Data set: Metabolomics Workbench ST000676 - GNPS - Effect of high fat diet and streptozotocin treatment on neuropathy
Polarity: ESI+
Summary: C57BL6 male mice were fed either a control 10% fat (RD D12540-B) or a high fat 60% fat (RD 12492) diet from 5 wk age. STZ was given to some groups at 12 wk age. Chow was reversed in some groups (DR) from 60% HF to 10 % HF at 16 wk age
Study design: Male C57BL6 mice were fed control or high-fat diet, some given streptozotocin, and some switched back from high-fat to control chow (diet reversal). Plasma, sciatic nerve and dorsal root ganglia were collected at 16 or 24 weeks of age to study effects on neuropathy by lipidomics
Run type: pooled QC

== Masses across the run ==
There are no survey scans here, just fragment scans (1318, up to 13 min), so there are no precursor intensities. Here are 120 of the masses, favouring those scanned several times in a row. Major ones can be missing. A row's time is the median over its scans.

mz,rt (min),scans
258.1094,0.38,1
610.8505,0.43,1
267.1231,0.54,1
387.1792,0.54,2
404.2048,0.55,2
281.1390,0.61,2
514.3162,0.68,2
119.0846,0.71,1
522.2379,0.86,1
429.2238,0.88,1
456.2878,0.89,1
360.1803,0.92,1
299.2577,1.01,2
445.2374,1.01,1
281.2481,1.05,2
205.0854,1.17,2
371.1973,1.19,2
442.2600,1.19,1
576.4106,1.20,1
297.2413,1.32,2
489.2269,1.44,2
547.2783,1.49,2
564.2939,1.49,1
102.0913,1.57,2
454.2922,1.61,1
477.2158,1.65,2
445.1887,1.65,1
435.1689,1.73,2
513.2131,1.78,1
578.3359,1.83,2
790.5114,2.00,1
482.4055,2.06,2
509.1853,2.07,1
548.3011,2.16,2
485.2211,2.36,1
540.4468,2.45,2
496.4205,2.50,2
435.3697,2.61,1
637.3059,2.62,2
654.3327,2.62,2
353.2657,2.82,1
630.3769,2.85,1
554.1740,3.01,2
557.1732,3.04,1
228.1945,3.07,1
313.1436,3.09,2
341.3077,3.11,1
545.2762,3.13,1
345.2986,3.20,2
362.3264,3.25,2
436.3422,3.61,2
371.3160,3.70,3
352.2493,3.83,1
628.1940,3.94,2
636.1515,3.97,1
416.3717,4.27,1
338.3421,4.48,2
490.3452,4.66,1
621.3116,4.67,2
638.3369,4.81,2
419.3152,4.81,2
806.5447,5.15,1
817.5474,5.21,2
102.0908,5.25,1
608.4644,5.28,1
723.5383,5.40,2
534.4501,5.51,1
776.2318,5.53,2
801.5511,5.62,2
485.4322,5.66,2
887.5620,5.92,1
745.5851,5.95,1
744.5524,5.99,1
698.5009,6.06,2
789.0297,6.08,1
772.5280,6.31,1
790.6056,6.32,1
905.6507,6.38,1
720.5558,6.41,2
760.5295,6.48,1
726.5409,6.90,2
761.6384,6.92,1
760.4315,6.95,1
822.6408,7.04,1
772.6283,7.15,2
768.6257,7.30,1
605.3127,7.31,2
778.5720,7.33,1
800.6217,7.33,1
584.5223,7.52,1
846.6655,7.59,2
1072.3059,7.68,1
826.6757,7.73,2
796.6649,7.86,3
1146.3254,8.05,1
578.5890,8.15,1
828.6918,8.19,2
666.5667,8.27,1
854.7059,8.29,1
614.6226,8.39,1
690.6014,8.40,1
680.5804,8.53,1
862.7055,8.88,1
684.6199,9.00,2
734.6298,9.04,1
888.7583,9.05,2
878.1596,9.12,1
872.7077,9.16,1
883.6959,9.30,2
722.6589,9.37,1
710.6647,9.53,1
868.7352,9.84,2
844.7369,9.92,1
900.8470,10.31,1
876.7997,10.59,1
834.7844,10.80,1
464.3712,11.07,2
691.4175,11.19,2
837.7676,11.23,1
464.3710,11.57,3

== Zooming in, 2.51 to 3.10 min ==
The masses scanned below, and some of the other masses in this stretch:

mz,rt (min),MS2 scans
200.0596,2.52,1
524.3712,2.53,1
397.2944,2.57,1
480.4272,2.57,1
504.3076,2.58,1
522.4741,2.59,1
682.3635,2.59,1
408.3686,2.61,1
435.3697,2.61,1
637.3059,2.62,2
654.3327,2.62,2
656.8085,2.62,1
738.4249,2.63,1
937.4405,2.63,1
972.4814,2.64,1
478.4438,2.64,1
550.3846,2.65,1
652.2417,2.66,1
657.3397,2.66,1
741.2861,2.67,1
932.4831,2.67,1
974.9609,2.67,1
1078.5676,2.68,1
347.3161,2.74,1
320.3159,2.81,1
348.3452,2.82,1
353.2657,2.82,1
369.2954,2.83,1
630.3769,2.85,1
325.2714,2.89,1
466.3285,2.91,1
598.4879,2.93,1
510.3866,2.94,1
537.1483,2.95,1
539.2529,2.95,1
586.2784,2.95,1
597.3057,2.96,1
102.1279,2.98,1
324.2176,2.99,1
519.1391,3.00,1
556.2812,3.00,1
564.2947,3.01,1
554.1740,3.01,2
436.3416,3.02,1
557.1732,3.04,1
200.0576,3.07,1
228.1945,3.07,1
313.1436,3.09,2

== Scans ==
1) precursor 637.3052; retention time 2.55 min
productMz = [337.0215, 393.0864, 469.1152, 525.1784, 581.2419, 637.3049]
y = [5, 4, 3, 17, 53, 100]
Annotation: Tentative composition C33H51O8P2+. Another ion of the same compound would help confirm this. Estimated probability 0.76.
Fragment ions: 393.0864 C15H23O8P2+ | 469.1152 C21H27O8P2+ | 525.1784 C25H35O8P2+ | 581.2419 C29H43O8P2+ (C4H8 lost) | 637.3049 C33H51O8P2+ precursor

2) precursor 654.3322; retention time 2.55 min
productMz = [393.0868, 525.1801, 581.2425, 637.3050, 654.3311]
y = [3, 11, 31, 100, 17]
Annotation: Tentatively CC(C)(C)c1ccc(OP2(=O)OCC3(CO2)COP(=O)(Oc2ccc(C(C)(C)C)cc2C(C)(C)C)OC3)c(C(C)(C)C)c1 (C33H50O8P2, [M+NH4]+). Estimated probability 0.63.
Fragment ions: 525.1801 C25H35O8P2+ | 581.2425 C29H43O8P2+ (C4H11N lost) | 637.3050 C33H51O8P2+ (NH3 lost) | 654.3311 C33H54NO8P2+ precursor
Structure candidates for C33H50O8P2 [M+NH4]+, most likely first: CC(C)(C)c1ccc(OP2(=O)OCC3(CO2)COP(=O)(Oc2ccc(C(C)(C)C)cc2C(C)(C)C)OC3)c(C(C)(C)C)c1 (0.63) | other (0.37)

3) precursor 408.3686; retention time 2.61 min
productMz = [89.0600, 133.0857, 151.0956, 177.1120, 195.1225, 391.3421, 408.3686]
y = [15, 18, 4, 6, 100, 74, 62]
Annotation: [M+NH4]+ of C22H46O5; a weak lead is 2-[2-[2-(2-tetradecoxyethoxy)ethoxy]ethoxy]ethanol, CCCCCCCCCCCCCCOCCOCCOCCOCCO or something close to it. Estimated probability 0.51. Likely class: Organooxygen compounds.
Fragment ions: 195.1225 C8H19O5+ | 391.3421 C22H47O5+ (NH3 lost) | 408.3686 C22H50NO5+ precursor

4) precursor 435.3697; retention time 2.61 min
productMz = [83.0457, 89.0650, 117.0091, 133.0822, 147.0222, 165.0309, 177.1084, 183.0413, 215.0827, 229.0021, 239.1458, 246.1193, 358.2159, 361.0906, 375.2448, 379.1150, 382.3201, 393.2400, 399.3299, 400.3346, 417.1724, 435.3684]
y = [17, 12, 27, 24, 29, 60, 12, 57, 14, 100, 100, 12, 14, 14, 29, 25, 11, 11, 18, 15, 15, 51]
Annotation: Tentative composition C24H51O6+. A better scan would help confirm this.

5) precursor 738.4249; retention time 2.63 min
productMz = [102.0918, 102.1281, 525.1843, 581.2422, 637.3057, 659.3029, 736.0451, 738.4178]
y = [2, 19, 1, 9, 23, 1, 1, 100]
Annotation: Formula candidates: C35H64NO15+, score 0.45. Low-mass fragments fit 102.1281 C6H16N+, 102.0918 C5H12NO+.

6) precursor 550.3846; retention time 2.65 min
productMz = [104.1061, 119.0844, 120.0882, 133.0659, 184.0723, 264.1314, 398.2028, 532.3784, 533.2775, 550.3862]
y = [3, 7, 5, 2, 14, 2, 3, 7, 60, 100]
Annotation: Composition C28H57NO7P+; not identified further.

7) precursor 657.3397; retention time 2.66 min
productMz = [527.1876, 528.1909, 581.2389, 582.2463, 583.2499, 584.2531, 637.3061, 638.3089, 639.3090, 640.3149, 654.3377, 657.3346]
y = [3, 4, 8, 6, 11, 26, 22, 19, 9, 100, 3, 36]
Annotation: Formula candidates: C32H53N2O10S+, score 0.38; C38H46FN4O5+, score 0.09. Neutral losses: NH3 to 640.3149.

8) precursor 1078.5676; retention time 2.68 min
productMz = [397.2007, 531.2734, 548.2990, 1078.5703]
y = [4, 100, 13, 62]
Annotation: Tentative composition C66H80NO12+. Another ion of the same compound would help confirm this. Much of the strong signal is not assigned to this ion.

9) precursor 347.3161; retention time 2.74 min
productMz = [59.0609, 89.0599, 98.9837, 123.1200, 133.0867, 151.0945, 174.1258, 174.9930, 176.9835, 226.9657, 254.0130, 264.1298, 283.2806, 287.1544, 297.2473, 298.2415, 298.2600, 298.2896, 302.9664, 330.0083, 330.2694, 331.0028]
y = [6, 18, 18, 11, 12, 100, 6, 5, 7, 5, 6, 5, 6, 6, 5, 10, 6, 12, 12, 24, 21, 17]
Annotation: Composition C20H43O4+; not identified further. A better scan would help confirm this.

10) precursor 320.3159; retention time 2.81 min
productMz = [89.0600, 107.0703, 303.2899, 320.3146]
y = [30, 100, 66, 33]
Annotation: [M+NH4]+ of C18H38O3; a weak lead is 2-(2-tetradecoxyethoxy)ethanol, CCCCCCCCCCCCCCOCCOCCO or something close to it. Estimated probability 0.62.
Fragment ions: 107.0703 C4H11O3+ | 303.2899 C18H39O3+ (NH3 lost) | 320.3146 C18H42NO3+ precursor

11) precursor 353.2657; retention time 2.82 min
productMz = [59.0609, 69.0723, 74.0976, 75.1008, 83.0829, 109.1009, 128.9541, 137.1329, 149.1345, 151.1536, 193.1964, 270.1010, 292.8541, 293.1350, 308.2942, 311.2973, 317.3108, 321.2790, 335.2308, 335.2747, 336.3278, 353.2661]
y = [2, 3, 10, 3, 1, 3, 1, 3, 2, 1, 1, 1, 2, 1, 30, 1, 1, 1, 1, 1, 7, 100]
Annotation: Tentative composition C19H38NaO4+. The call may need more than this one scan.

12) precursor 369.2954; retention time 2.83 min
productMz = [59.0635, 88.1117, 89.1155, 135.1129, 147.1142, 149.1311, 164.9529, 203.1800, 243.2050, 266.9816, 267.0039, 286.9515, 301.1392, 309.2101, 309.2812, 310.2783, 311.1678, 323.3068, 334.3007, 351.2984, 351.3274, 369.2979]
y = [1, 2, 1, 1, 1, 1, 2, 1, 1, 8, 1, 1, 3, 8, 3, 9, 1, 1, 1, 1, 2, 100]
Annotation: Tentative composition C20H42NaO4+. Another ion of the same compound would help confirm this.

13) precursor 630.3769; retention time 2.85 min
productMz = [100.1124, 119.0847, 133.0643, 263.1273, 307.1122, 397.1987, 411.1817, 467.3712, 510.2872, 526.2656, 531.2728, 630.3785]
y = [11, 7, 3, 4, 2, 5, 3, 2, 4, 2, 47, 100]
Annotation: Formula candidates: C32H57NO9P+, score 0.24. Low-mass fragments fit 119.0847 C9H11+, 100.1124 C6H14N+.

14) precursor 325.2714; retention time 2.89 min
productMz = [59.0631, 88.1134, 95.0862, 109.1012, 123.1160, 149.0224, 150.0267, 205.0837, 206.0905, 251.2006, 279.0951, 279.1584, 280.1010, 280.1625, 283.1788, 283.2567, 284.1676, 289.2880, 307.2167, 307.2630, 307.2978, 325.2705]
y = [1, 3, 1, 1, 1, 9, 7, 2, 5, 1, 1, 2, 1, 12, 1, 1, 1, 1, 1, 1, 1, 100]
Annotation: Comes out with scan 10, and the two masses fit one molecule, C18H38O3, as [M+NH4]+ there and [M+Na]+ here. From this scan alone: Low-mass fragments fit 123.1160 C9H15+, 109.1012 C8H13+, 95.0862 C7H11+.

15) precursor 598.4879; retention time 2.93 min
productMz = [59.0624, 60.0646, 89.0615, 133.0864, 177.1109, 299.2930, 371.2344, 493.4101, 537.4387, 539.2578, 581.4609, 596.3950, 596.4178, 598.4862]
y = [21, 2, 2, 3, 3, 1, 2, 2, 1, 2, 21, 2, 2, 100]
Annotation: Likely formula C31H64O9 ([M+NH4]+, ion C31H68NO9+). A better scan would help confirm this. Estimated probability 0.83.
Fragment ions: 299.2930 C19H39O2+ | 493.4101 C27H57O7+ | 537.4387 C29H61O8+ (C2H7NO lost) | 581.4609 C31H65O9+ (NH3 lost) | 598.4862 C31H68NO9+ precursor
Structure candidates for C31H64O9 [M+NH4]+, most likely first: CCCCCCCCCCCCCCCOCCOCCOCCOCCOCCOCCOCCOCCO (0.37) | CC(C)CCCC(C)CCCC(C)CCOCCOCCOCCOCCOCCOCCOCCOCCO (0.03) | other (0.60)

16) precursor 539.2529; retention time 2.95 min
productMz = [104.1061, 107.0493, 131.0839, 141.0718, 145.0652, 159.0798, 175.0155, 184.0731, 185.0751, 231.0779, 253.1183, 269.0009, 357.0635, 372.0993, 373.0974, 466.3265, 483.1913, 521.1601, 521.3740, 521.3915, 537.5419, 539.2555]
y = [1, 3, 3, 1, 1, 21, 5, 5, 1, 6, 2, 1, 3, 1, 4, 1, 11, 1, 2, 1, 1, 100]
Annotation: Neutral losses: C4H8 to 483.1913. Low-mass fragments fit 107.0493 C7H7O+, 104.1061 C5H14NO+.

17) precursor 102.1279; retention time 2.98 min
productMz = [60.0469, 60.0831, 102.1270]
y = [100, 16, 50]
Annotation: Tentative composition C6H16N+.

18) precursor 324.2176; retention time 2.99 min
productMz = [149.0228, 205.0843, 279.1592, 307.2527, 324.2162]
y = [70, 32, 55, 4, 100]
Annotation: Tentative composition C18H30NO4+. A better scan would help confirm this. Estimated probability 0.88.
Fragment ions: 149.0228 C8H5O3+ | 279.1592 C16H23O4+ (C2H7N lost) | 324.2162 C18H30NO4+ precursor

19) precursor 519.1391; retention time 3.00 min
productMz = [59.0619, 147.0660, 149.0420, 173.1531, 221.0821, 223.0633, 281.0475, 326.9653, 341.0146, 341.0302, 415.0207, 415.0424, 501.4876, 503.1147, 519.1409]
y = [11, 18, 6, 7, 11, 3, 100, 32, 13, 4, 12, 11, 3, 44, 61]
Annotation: Likely siloxane background ion. Estimated probability 0.95.

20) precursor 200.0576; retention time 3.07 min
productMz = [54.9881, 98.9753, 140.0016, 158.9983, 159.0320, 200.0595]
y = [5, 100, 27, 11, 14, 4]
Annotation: Probably not a sample metabolite as such: calcium adduct ion, CaC7H14NO3+. Estimated probability 0.58.

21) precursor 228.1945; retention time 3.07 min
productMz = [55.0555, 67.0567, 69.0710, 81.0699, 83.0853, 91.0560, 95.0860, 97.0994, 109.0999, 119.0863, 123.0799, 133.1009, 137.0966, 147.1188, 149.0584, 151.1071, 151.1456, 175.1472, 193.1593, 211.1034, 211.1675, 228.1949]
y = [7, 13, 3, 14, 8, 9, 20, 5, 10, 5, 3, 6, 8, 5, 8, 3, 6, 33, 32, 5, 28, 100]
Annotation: Composition C13H26NO2+; not identified further. Estimated probability 1.00.
Fragment ions: 81.0699 C6H9+ | 83.0853 C6H11+ | 95.0860 C7H11+ | 119.0863 C9H11+ | 123.0799 C8H11O+ | 133.1009 C10H13+ | 175.1472 C13H19+ (2 H2O + NH3 lost) | 193.1593 C13H21O+ (H2O + NH3 lost) | 228.1949 C13H26NO2+ precursor

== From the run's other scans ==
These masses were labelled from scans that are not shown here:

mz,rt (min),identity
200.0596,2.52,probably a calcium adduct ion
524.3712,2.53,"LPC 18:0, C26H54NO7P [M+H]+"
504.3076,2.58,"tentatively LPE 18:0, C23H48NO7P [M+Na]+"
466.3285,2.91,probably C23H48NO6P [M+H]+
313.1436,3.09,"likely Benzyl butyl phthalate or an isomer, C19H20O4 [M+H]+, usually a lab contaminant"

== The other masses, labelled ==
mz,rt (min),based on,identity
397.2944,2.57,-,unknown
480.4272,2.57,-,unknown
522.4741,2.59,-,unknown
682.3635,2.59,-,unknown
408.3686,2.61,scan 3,"tentatively 2-[2-[2-(2-tetradecoxyethoxy)ethoxy]ethoxy]ethanol or an isomer, C22H46O5 [M+NH4]+, usually a lab contaminant"
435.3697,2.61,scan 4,tentatively C24H51O6+
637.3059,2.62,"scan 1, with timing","probably [M+H]+ of the molecule that gives 654.3327 (C33H50O8P2), usually a lab contaminant"
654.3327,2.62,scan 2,"tentatively CC(C)(C)c1ccc(OP2(=O)OCC3(CO2)COP(=O)(Oc2ccc(C(C)(C)C)cc2C(C)(C)C)OC3)c(C(C)(C)C)c1, C33H50O8P2 [M+NH4]+, usually a lab contaminant"
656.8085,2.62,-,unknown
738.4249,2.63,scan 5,unknown
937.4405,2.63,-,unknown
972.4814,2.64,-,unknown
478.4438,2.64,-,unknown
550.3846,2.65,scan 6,probably C28H57NO7P+
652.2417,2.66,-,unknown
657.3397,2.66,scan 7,unknown
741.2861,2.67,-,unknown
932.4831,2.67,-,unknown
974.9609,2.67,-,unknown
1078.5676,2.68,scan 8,tentatively C66H80NO12+ (the spectrum may be mixed)
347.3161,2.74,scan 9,probably C20H43O4+
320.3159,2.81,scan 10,"tentatively 2-(2-tetradecoxyethoxy)ethanol or an isomer, C18H38O3 [M+NH4]+, usually a lab contaminant"
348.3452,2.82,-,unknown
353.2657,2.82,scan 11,tentatively C19H38NaO4+
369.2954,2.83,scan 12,tentatively C20H42NaO4+
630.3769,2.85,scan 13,unknown
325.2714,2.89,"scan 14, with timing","probably [M+Na]+ of the molecule that gives 320.3159 (tentatively 2-(2-tetradecoxyethoxy)ethanol or an isomer), usually a lab contaminant"
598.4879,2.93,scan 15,probably C31H64O9 [M+NH4]+
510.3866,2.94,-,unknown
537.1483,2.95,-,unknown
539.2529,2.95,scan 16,unknown
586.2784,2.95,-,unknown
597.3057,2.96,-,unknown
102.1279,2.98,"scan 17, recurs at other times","tentatively C6H16N+ (perhaps background, or a peak's tail)"
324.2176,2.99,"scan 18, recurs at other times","tentatively C18H30NO4+ (perhaps background, or a peak's tail)"
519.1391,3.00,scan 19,probably a siloxane background ion
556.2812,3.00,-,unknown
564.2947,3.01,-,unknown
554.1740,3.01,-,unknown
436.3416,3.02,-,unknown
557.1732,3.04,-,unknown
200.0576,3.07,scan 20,probably a calcium adduct ion
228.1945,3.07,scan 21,C13H26NO2+

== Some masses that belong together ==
- At 2.62 min, 2 masses probably come from one molecule, tentatively CC(C)(C)c1ccc(OP2(=O)OCC3(CO2)COP(=O)(Oc2ccc(C(C)(C)C)cc2C(C)(C)C)OC3)c(C(C)(C)C)c1 (C33H50O8P2), usually a lab contaminant: 654.3327 [M+NH4]+ and 637.3059 [M+H]+.
- At 2.81 min, 2 masses probably come from one molecule, tentatively 2-(2-tetradecoxyethoxy)ethanol or an isomer (C18H38O3), usually a lab contaminant: 320.3159 [M+NH4]+ and 325.2714 [M+Na]+.